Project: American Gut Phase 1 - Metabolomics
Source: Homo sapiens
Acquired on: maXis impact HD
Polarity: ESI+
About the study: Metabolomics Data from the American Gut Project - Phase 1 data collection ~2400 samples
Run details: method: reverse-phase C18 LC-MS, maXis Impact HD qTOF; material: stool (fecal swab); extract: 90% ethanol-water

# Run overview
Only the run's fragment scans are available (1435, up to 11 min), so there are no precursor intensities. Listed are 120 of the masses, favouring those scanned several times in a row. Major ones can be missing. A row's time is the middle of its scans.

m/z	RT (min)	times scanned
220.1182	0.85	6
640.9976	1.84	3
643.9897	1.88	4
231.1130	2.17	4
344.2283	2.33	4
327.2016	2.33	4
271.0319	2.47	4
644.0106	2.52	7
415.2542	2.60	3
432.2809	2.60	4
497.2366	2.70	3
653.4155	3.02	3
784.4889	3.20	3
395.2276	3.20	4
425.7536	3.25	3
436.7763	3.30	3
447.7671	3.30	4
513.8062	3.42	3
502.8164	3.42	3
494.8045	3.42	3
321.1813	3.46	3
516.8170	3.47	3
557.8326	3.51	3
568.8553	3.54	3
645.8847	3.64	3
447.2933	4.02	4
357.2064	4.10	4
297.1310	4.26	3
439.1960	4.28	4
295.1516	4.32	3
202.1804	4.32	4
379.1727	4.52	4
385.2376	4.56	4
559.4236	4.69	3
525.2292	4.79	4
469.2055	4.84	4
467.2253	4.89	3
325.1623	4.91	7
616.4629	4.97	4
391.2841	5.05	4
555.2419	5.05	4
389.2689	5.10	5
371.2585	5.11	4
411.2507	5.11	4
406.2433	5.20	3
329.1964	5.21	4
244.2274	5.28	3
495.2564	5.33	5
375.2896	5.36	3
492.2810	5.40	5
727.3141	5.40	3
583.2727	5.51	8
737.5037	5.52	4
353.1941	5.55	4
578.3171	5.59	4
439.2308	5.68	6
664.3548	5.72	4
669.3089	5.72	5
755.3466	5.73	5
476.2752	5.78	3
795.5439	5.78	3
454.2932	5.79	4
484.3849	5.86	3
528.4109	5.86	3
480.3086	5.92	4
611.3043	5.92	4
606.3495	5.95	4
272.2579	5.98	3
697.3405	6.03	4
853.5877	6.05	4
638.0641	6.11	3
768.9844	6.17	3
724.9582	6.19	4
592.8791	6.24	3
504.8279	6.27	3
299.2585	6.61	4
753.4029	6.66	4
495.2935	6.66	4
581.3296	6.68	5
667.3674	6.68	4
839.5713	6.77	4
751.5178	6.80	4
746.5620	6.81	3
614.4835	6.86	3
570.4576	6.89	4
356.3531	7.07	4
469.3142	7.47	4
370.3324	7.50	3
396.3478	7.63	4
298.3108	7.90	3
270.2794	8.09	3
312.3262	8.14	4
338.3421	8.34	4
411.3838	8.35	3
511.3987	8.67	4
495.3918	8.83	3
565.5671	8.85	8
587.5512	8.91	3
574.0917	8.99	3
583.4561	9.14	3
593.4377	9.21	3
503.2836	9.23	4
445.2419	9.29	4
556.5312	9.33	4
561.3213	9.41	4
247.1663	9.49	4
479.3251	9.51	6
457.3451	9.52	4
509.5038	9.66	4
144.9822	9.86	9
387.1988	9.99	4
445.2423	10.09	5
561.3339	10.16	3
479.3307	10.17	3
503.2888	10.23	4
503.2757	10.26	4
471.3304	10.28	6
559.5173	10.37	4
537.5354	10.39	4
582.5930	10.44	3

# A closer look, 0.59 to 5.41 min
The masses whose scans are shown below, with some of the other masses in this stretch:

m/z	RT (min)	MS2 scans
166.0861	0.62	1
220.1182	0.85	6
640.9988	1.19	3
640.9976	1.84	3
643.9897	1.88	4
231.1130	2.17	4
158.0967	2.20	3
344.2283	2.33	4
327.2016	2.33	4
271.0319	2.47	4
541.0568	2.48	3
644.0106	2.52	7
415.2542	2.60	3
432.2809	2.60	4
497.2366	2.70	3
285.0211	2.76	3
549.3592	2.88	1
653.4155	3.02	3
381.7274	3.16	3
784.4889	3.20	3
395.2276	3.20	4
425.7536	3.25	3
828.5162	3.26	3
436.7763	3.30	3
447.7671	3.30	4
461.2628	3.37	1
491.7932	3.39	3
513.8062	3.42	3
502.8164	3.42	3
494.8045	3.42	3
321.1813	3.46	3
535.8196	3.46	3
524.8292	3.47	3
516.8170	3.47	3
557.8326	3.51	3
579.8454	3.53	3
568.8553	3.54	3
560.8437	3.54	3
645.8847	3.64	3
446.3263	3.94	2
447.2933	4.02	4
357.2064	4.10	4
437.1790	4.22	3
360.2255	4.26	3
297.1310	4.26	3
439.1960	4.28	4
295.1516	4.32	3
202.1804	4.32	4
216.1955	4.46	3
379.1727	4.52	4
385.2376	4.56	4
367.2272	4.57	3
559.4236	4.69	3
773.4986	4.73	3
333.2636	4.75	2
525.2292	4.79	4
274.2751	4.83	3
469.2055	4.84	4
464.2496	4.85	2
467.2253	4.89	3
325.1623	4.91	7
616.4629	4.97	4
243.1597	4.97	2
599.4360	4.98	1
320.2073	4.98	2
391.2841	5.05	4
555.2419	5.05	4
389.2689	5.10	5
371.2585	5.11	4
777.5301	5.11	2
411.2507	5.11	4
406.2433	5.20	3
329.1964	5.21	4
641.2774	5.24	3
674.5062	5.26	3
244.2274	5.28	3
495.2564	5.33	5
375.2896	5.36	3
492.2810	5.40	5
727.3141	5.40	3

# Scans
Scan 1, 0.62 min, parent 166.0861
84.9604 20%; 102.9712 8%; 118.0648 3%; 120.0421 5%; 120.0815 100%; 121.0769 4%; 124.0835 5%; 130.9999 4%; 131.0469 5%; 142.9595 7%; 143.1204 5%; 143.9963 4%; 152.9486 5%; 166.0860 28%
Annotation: The ion is C9H12NO2+. (p = 0.99).
Assigned peaks: 120.0815 C8H10N+ (CH2O2 lost) | 166.0860 precursor
Chance of each structure for C9H8O2 [M+NH4]+: Cinnamic acid, O=C(O)C=Cc1ccccc1: 0.29 | something else: 0.71

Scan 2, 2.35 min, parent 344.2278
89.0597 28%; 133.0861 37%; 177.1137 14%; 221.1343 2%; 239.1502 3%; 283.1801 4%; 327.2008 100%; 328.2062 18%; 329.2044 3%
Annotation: heptaethylene glycol, OCCOCCOCCOCCOCCOCCOCCO; C14H30O8, [M+NH4]+. No standard was run. (p = 0.97). Likely class: Organooxygen compounds.
Assigned peaks: 89.0597 C4H9O2+ | 133.0861 C6H13O3+ | 177.1137 C11H15NO+• | 327.2008 C14H31O8+ (NH3 lost)
Chance of each structure for C14H30O8 [M+NH4]+: heptaethylene glycol, OCCOCCOCCOCCOCCOCCOCCO: 0.97 | something else: 0.03

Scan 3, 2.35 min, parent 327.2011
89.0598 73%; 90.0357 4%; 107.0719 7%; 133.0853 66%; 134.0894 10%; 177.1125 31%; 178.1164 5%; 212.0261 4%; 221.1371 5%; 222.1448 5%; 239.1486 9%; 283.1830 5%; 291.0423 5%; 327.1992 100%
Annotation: Comes out with scan 2, and the two masses fit one molecule, C14H30O8, as [M+NH4]+ there and [M+H]+ here. heptaethylene glycol, OCCOCCOCCOCCOCCOCCOCCO; C14H30O8, [M+H]+. No standard was run. (p = 0.93).
Assigned peaks: 89.0598 C4H9O2+ | 133.0853 C6H13O3+ | 177.1125 C8H17O4+ | 221.1371 C10H21O5+ | 239.1486 C10H23O6+ (C4H8O2 lost) | 327.1992 precursor
Chance of each structure for C14H30O8 [M+H]+: heptaethylene glycol, OCCOCCOCCOCCOCCOCCOCCO: 0.93 | something else: 0.07

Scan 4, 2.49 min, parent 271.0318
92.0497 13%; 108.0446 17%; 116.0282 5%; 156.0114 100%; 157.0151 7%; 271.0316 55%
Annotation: [M+H]+ of sulfamethizole (C9H10N4O2S2); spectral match. n1nc(C)sc1NS(=O)(=O)c1ccc(N)cc1.
Assigned peaks: 92.0497 C6H6N+ | 108.0446 C6H6NO+ | 116.0282 C3H6N3S+ | 156.0114 C6H6NO2S+ | 271.0316 precursor

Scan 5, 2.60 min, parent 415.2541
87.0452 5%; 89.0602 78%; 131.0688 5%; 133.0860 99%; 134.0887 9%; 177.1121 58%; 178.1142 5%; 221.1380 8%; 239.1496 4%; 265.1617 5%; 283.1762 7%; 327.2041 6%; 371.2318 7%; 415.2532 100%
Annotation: Level 2: Nonaethylene glycol | C18H38O10 | [M+H]+ | OCCOCCOCCOCCOCCOCCOCCOCCOCCO.
Assigned peaks: 89.0602 C4H9O2+ | 133.0860 C6H13O3+ | 177.1121 C8H17O4+ | 221.1380 C10H21O5+ | 239.1496 C10H23O6+ | 283.1762 C12H27O7+ | 415.2532 precursor

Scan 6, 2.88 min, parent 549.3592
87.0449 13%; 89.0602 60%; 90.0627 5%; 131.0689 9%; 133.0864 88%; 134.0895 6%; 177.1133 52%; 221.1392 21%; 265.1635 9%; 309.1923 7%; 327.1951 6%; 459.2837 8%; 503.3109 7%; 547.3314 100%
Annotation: Low-mass fragments fit 133.0864 C6H13O3+, 89.0602 C4H9O2+. Commonly read as 133.0864 (polyethylene glycol unit), 89.0602 (polyethylene glycol unit), though other structures fit. Formula: undetermined. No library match.

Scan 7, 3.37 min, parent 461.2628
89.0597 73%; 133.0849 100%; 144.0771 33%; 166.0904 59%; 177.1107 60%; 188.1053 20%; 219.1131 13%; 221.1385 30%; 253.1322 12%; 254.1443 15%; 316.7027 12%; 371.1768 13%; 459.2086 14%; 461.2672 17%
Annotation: Low-mass fragments fit 89.0597 C4H9O2+. Commonly read as 89.0597 (polyethylene glycol unit), though other structures fit. Formula: undetermined. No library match.

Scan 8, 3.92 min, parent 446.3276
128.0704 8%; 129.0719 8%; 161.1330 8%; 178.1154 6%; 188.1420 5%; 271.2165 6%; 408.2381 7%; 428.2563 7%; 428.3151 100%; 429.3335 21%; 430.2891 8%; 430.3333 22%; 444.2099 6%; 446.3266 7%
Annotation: The ion is C27H44NO4+. (p = 0.94).
Assigned peaks: 128.0704 C6H10NO2+ | 161.1330 C12H17+ | 188.1420 C13H18N+ | 428.3151 C27H42NO3+ (H2O lost) | 446.3266 precursor

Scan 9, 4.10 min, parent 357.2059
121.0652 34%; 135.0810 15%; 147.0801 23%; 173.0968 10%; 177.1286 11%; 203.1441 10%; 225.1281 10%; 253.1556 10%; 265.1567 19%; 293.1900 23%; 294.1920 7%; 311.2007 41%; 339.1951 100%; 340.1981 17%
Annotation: Ion C22H29O4+, likely [M+H]+ of C22H28O4; structure open. (p = 0.98).
Assigned peaks: 121.0652 C8H9O+ | 135.0810 C9H11O+ | 147.0801 C10H11O+ | 173.0968 C12H13O+ | 225.1281 C16H17O+ | 265.1567 C19H21O+ (C3H8O3 lost) | 293.1900 C21H25O+ (CH2O2 + H2O lost) | 311.2007 C21H27O2+ (CH2O2 lost) | 339.1951 C22H27O3+ (H2O lost)
Chance of each structure for C22H28O4 [M+H]+: CC(C(=O)O)C1CCC2C3CCC4=CC(=O)C=CC4(C)C3C(=O)CC12C: 0.08 | CC1CC2C3CCC4=CC(=O)C=CC4(C)C3CCC2(C)C1C(=O)C(=O)O: 0.05 | CC(C(=O)O)C1CCC2C3CCC4=CC(=O)C=CC4(C)C3CC(=O)C12C (in silico): 0.05 | CC1CC2C3CCC4=CC(=O)C=CC4(C)C34OC4CC2(C)C1C(=O)CO: 0.04 | something else: 0.78

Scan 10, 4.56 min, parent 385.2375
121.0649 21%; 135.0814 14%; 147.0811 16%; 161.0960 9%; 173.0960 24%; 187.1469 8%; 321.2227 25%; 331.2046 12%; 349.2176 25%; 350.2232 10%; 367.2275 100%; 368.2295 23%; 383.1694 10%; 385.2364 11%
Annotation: Ion C24H33O4+, likely [M+H]+ of C24H32O4; structure open. (p = 0.95).
Assigned peaks: 121.0649 C8H9O+ | 147.0811 C10H11O+ | 161.0960 C11H13O+ | 173.0960 C12H13O+ | 187.1469 C14H19+ | 331.2046 C24H27O+ (3 H2O lost) | 349.2176 C24H29O2+ (2 H2O lost) | 367.2275 C24H31O3+ (H2O lost) | 385.2364 precursor
Chance of each structure for C24H32O4 [M+H]+: CC(CCC(=O)O)C1CCC2C3CCC4=CC(=O)C=CC4(C)C3CC(=O)C12C: 0.29 | CC12C=CC(=O)C=C1CCC1C2CCC2(C)C1C1CCC1C2(O)CCC(=O)O: 0.07 | something else: 0.64

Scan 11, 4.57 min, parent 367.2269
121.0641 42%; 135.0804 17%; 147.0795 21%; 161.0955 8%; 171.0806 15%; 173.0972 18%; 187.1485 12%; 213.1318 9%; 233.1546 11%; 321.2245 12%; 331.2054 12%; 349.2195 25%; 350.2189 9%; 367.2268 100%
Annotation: Comes out with scan 10, and together they fit one molecule, C24H32O4, as [M+H]+ there and [M+H-H2O]+ here. So this ion is probably C24H31O3+.
Assigned peaks: 121.0641 C8H9O+ | 135.0804 C9H11O+ | 147.0795 C10H11O+ | 161.0955 C11H13O+ | 171.0806 C12H11O+ | 187.1485 C14H19+ | 233.1546 C15H21O2+ | 331.2054 C24H27O+ (2 H2O lost) | 367.2268 precursor

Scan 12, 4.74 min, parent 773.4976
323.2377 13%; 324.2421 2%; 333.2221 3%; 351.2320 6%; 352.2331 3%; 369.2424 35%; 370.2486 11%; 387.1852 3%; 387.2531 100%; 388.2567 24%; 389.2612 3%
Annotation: The ion is C48H69O8+. (p = 0.93).
Assigned peaks: 323.2377 C23H31O+ | 351.2320 C24H31O2+ | 369.2424 C24H33O3+ | 387.2531 C24H35O4+

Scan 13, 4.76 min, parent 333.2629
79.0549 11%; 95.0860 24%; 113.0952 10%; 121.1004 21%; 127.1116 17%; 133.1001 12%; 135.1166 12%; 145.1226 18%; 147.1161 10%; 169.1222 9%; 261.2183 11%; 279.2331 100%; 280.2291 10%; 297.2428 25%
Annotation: Ion C18H37O5+, likely [M+H]+ of C18H36O5; structure open. (p = 0.94). Likely class: Fatty Acyls.
Assigned peaks: 79.0549 C6H7+ | 95.0860 C7H11+ | 113.0952 C7H13O+ | 121.1004 C9H13+ | 127.1116 C8H15O+ | 133.1001 C10H13+ | 135.1166 C10H15+ | 145.1226 C8H17O2+ | 147.1161 C11H15+ | 169.1222 C10H17O2+ | 279.2331 C18H31O2+ (3 H2O lost) | 297.2428 C18H33O3+ (2 H2O lost)
Chance of each structure for C18H36O5 [M+H]+: 10,11,12-trihydroxyoctadecanoic acid, CCCCCCC(O)C(O)C(O)CCCCCCCCC(=O)O: 0.09 | 9,11,12-trihydroxyoctadecanoic acid, CCCCCCC(O)C(O)CC(O)CCCCCCCC(=O)O: 0.04 | 9,10,12-trihydroxyoctadecanoic acid, CCCCCCC(O)CC(O)C(O)CCCCCCCC(=O)O: 0.04 | Isophloionolic acid, O=C(O)CCCCCCCC(O)C(O)CCCCCCCCO: 0.03 | something else: 0.80

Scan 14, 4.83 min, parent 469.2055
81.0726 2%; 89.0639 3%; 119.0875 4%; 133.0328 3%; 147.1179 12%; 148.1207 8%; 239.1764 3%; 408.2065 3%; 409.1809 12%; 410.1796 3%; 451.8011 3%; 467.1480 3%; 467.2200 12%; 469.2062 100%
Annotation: The ion is C21H34NaO10+. A better scan would help confirm this.

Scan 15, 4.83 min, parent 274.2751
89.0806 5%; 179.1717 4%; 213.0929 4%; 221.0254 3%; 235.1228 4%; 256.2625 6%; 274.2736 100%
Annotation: The ion is C16H36NO2+. A better scan would help confirm this.

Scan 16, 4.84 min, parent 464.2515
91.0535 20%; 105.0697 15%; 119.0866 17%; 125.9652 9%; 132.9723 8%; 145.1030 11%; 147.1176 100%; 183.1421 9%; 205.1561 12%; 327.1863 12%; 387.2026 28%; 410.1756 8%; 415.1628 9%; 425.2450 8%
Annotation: Best ion formula, uncertain: C21H38NO10+. A better scan would help confirm this.

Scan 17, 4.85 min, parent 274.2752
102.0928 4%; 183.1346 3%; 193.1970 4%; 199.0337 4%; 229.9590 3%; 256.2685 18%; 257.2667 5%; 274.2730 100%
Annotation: Best ion formula, uncertain: C16H36NO2+. A better scan would help confirm this.

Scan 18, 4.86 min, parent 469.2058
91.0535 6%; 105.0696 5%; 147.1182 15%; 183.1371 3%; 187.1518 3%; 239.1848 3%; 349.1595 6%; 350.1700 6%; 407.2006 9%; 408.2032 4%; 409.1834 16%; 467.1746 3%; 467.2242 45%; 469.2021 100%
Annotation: Best ion formula, uncertain: C21H34NaO10+. A better scan would help confirm this.

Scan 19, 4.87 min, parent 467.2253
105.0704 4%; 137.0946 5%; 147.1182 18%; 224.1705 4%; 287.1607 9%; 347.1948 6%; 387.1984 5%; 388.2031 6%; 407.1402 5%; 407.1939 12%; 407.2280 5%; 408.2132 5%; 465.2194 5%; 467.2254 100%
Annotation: Best ion formula, uncertain: C22H36NaO9+. A better scan would help confirm this.

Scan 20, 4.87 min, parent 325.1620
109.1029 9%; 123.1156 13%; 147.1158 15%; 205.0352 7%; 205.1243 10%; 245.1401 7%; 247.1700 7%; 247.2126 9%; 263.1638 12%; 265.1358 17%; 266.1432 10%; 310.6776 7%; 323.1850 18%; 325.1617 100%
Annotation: Best ion formula, uncertain: C15H26NaO6+. A better scan would help confirm this.

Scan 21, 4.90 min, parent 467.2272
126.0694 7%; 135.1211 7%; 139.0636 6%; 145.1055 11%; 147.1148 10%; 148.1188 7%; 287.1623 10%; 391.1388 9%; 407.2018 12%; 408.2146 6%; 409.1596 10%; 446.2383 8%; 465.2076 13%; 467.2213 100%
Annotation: Best ion formula, uncertain: C22H36NaO9+. A better scan would help confirm this.

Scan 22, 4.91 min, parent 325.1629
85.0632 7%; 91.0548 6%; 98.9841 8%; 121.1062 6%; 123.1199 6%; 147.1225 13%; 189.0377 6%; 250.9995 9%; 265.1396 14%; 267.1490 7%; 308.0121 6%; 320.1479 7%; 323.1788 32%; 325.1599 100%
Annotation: Best ion formula, uncertain: C15H26NaO6+. A better scan would help confirm this.

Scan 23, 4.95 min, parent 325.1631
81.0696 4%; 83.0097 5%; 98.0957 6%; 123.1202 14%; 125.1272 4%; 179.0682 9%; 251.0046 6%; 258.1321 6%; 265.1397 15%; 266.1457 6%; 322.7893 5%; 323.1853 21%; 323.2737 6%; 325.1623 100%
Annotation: Best ion formula, uncertain: C15H26NaO6+. A better scan would help confirm this.

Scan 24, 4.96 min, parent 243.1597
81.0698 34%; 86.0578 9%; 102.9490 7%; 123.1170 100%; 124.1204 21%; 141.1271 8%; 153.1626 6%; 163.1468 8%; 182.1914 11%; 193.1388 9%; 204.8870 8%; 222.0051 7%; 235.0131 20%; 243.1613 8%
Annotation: Ion C13H23O4+, likely [M+H]+ of C13H22O4; structure open. A better scan would help confirm this. (p = 0.88).
Assigned peaks: 81.0698 C6H9+ | 123.1170 C9H15+ | 141.1271 C9H17O+ | 153.1626 C11H21+ (C2H2O4 lost) | 163.1468 C12H19+ (CH4O4 lost) | 243.1613 precursor

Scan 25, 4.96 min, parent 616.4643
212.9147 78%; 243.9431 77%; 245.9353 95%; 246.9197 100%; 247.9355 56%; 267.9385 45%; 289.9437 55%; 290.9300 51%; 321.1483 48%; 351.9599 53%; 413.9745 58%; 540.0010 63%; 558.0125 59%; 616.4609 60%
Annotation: Best ion formula, uncertain: C30H66NO11+. A better scan would help confirm this. Some main peaks are unassigned, so the spectrum may be mixed.

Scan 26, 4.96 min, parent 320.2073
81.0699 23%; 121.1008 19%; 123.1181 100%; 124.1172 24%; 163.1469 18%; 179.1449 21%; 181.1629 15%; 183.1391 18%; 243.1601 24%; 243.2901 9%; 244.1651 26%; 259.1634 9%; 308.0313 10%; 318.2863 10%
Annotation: Best ion formula, uncertain: C15H30NO6+. Another ion of the same compound would help confirm this.

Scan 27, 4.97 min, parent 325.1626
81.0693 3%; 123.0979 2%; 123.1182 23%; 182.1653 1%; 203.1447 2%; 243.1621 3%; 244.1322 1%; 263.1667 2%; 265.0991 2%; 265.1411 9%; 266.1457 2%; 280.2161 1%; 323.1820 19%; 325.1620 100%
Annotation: Best ion formula, uncertain: C15H26NaO6+. A better scan would help confirm this.

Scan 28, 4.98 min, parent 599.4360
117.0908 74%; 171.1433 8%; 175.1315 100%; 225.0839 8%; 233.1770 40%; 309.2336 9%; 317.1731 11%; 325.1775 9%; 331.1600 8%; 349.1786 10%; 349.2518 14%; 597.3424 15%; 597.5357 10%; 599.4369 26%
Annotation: [M+H]+ of C30H62O11; best candidate, uncertain: PPG (10), CC(O)COC(C)COC(C)COC(C)COC(C)COC(C)COC(C)COC(C)COC(C)COC(C)CO. (p = 0.52).
Assigned peaks: 117.0908 C6H13O2+ | 175.1315 C9H19O3+ | 317.1731 C19H25O4+ | 331.1600 C12H27O10+ | 599.4369 precursor
Chance of each structure for C30H62O11 [M+H]+: PPG (10), CC(O)COC(C)COC(C)COC(C)COC(C)COC(C)COC(C)COC(C)COC(C)COC(C)CO: 0.52 | CC(O)COC(C)COC(C)COC(C)COC(C)COCC(C)OCC(C)OCC(C)OCC(C)OCC(C)O: 0.20 | something else: 0.28

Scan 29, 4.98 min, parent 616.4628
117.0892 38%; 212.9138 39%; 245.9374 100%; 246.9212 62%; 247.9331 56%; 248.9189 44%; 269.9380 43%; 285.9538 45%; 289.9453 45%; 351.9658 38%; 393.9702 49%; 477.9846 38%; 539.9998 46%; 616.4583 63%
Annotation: Comes out with scan 28, and together they fit one molecule, C30H62O11, as [M+H]+ there and [M+NH4]+ here. The ion is then C30H66NO11+.

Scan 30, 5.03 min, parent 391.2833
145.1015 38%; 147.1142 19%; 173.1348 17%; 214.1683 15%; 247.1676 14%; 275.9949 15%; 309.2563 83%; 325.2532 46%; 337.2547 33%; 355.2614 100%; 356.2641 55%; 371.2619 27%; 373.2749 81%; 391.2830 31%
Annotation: The ion is C24H39O4+. (p = 1.00).
Assigned peaks: 145.1015 C11H13+ | 247.1676 C16H23O2+ | 309.2563 C23H33+ | 325.2532 C23H33O+ | 355.2614 C24H35O2+ (2 H2O lost) | 373.2749 C24H37O3+ (H2O lost) | 391.2830 precursor
Chance of each structure for C24H38O4 [M+H]+: 12-Ketolithocholic acid, CC(CCC(=O)O)C1CCC2C3CCC4CC(O)CCC4(C)C3CC(=O)C12C: 0.10 | 3a,7k-chenodeoxy-cholic-acid, CC(CCC(=O)O)C1CCC2C3C(=O)CC4CC(O)CCC4(C)C3CCC12C: 0.06 | 3beta-Hydroxy-11-oxo-5beta-cholan-24-oic Acid, CC(CCC(=O)O)C1CCC2C3CCC4CC(O)CCC4(C)C3C(=O)CC12C: 0.06 | CC(CCC(=O)O)C1CCC2C3CC(=O)C4CC(O)CCC4(C)C3CCC12C: 0.05 | something else: 0.73

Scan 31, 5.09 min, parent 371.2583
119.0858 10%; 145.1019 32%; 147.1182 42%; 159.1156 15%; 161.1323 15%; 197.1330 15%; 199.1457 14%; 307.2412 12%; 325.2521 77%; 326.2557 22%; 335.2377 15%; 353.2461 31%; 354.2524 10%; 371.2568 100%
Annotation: The ion is C24H35O3+. (p = 1.00).
Assigned peaks: 119.0858 C9H11+ | 145.1019 C11H13+ | 159.1156 C12H15+ | 161.1323 C12H17+ | 197.1330 C15H17+ | 307.2412 C23H31+ (CH2O2 + H2O lost) | 325.2521 C23H33O+ (CH2O2 lost) | 335.2377 C24H31O+ (2 H2O lost) | 353.2461 C24H33O2+ (H2O lost) | 371.2568 precursor
Chance of each structure for C24H34O3 [M+H]+: CC(CCC(=O)O)C1CCC2C3C=CC4C=CCCC4(C)C3CC(=O)C12C (in silico): 0.10 | 3-Oxo-5beta-chola-8(14),11-dien-24-oic Acid, CC(CCC(=O)O)C1CCC2=C3CCC4CC(=O)CCC4(C)C3C=CC21C: 0.04 | something else: 0.86

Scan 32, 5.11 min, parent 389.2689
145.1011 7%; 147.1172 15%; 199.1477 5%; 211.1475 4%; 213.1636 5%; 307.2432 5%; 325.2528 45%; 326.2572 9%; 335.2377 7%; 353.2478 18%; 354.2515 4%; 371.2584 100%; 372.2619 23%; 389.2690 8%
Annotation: The ion is C24H37O4+. (p = 1.00).
Assigned peaks: 145.1011 C11H13+ | 147.1172 C11H15+ | 199.1477 C15H19+ | 213.1636 C16H21+ | 307.2432 C23H31+ | 325.2528 C23H33O+ (CH2O2 + H2O lost) | 335.2377 C24H31O+ (3 H2O lost) | 353.2478 C24H33O2+ (2 H2O lost) | 371.2584 C24H35O3+ (H2O lost) | 389.2690 precursor

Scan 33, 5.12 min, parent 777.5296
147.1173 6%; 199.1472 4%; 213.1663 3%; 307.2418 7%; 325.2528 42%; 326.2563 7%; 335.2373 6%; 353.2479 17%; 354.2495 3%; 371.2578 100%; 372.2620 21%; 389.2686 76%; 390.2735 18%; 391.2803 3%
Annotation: The ion is C48H73O8+. (p = 1.00).
Assigned peaks: 147.1173 C11H15+ | 307.2418 C23H31+ | 325.2528 C23H33O+ | 335.2373 C24H31O+ | 353.2479 C24H33O2+ | 371.2578 C24H35O3+ | 389.2686 C24H37O4+

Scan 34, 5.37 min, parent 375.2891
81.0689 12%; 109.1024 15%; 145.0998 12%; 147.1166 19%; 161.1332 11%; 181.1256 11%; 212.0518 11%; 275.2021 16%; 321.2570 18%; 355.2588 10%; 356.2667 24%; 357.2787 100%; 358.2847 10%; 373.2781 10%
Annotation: The ion is C24H39O3+. (p = 1.00).
Assigned peaks: 81.0689 C6H9+ | 147.1166 C11H15+ | 321.2570 C24H33+ (3 H2O lost) | 357.2787 C24H37O2+ (H2O lost)

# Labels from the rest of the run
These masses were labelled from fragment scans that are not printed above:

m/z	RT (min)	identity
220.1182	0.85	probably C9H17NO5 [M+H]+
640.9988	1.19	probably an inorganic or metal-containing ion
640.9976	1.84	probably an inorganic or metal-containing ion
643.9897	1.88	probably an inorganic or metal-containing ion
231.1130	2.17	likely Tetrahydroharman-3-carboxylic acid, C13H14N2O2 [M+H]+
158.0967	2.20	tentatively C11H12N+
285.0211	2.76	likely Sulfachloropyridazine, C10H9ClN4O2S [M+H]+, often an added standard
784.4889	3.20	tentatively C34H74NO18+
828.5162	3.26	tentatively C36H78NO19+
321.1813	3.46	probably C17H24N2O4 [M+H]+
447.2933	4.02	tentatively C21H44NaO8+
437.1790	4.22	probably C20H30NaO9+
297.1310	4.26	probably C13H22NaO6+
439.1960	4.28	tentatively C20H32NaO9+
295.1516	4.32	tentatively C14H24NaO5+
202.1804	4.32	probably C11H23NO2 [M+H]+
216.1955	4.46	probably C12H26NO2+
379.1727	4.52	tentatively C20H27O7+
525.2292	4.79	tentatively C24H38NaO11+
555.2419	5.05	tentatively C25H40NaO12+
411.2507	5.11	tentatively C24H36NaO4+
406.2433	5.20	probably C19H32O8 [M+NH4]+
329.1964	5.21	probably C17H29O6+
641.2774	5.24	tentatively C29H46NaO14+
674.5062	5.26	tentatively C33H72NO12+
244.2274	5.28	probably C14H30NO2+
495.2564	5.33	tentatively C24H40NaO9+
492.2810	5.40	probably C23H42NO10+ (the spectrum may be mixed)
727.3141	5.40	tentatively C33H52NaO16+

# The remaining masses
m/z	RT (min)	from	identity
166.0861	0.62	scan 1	C9H12NO2+
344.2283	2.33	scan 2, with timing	probably [M+NH4]+ of the molecule that gives 327.2016 (heptaethylene glycol), usually a lab contaminant
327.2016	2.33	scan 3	heptaethylene glycol, C14H30O8 [M+H]+, usually a lab contaminant
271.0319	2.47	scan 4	putatively sulfamethizole, C9H10N4O2S2 [M+H]+, often an added standard
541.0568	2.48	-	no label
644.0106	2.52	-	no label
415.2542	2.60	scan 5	putatively Nonaethylene glycol, C18H38O10 [M+H]+, usually a lab contaminant
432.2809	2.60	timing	probably [M+NH4]+ of the molecule that gives 415.2542 (putatively Nonaethylene glycol), usually a lab contaminant
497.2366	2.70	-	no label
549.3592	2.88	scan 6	no label
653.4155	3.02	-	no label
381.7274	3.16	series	probably a PEG-type polymer or detergent, one of a series 44.026 Da apart in neutral mass
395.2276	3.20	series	probably a PEG-type polymer or detergent, one of a series 44.026 Da apart in neutral mass
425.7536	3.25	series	probably a PEG-type polymer or detergent, one of a series 44.026 Da apart in neutral mass
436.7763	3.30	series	probably a PEG-type polymer or detergent, one of a series 44.026 Da apart in neutral mass
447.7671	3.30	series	probably a PEG-type polymer or detergent, one of a series 44.026 Da apart in neutral mass
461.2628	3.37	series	probably a PEG-type polymer or detergent, one of a series 44.026 Da apart in neutral mass
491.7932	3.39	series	probably a PEG-type polymer or detergent, one of a series 44.026 Da apart in neutral mass
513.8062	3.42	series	probably a PEG-type polymer or detergent, one of a series 44.026 Da apart in neutral mass
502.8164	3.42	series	probably a PEG-type polymer or detergent, one of a series 44.026 Da apart in neutral mass
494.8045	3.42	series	probably a PEG-type polymer or detergent, one of a series 44.026 Da apart in neutral mass
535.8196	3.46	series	probably a PEG-type polymer or detergent, one of a series 44.026 Da apart in neutral mass
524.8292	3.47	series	probably a PEG-type polymer or detergent, one of a series 44.026 Da apart in neutral mass
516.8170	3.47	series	probably a PEG-type polymer or detergent, one of a series 44.026 Da apart in neutral mass
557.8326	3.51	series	probably a PEG-type polymer or detergent, one of a series 44.026 Da apart in neutral mass
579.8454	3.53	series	probably a PEG-type polymer or detergent, one of a series 44.026 Da apart in neutral mass
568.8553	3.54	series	probably a PEG-type polymer or detergent, one of a series 44.026 Da apart in neutral mass
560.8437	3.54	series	probably a PEG-type polymer or detergent, one of a series 44.026 Da apart in neutral mass
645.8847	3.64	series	probably a PEG-type polymer or detergent, one of a series 44.026 Da apart in neutral mass
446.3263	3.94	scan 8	C27H44NO4+
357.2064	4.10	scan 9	probably C22H28O4 [M+H]+
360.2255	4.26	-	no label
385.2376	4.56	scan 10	probably C24H32O4 [M+H]+
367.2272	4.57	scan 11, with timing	probably [M+H-H2O]+ of the molecule that gives 385.2376 (C24H32O4)
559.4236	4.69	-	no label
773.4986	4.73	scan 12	C48H69O8+
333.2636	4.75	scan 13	probably C18H36O5 [M+H]+
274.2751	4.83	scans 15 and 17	probably C16H36NO2+
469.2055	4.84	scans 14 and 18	probably C21H34NaO10+
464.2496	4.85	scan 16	tentatively C21H38NO10+
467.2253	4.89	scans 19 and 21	tentatively C22H36NaO9+
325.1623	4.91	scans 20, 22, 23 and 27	tentatively C15H26NaO6+
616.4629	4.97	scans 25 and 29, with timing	probably [M+NH4]+ of the molecule that gives 599.4360 (tentatively PPG (10)), usually a lab contaminant
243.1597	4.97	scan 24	probably C13H22O4 [M+H]+
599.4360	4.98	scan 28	tentatively PPG (10), C30H62O11 [M+H]+, usually a lab contaminant
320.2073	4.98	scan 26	tentatively C15H30NO6+
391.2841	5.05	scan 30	C24H39O4+
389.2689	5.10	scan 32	C24H37O4+
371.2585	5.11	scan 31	C24H35O3+
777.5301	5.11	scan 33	C48H73O8+
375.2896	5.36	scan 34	C24H39O3+

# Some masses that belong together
- At 2.33 min, 2 masses probably come from one molecule, heptaethylene glycol (C14H30O8), usually a lab contaminant: 327.2016 [M+H]+ and 344.2283 [M+NH4]+.
- At 2.60 min, 2 masses probably come from one molecule, putatively Nonaethylene glycol (C18H38O10), usually a lab contaminant: 415.2542 [M+H]+ and 432.2809 [M+NH4]+.
- At 4.56 min, 2 masses probably come from one molecule, C24H32O4: 385.2376 [M+H]+ and 367.2272 [M+H-H2O]+.
- At 4.98 min, 2 masses probably come from one molecule, tentatively PPG (10) (C30H62O11), usually a lab contaminant: 599.4360 [M+H]+ and 616.4629 [M+NH4]+.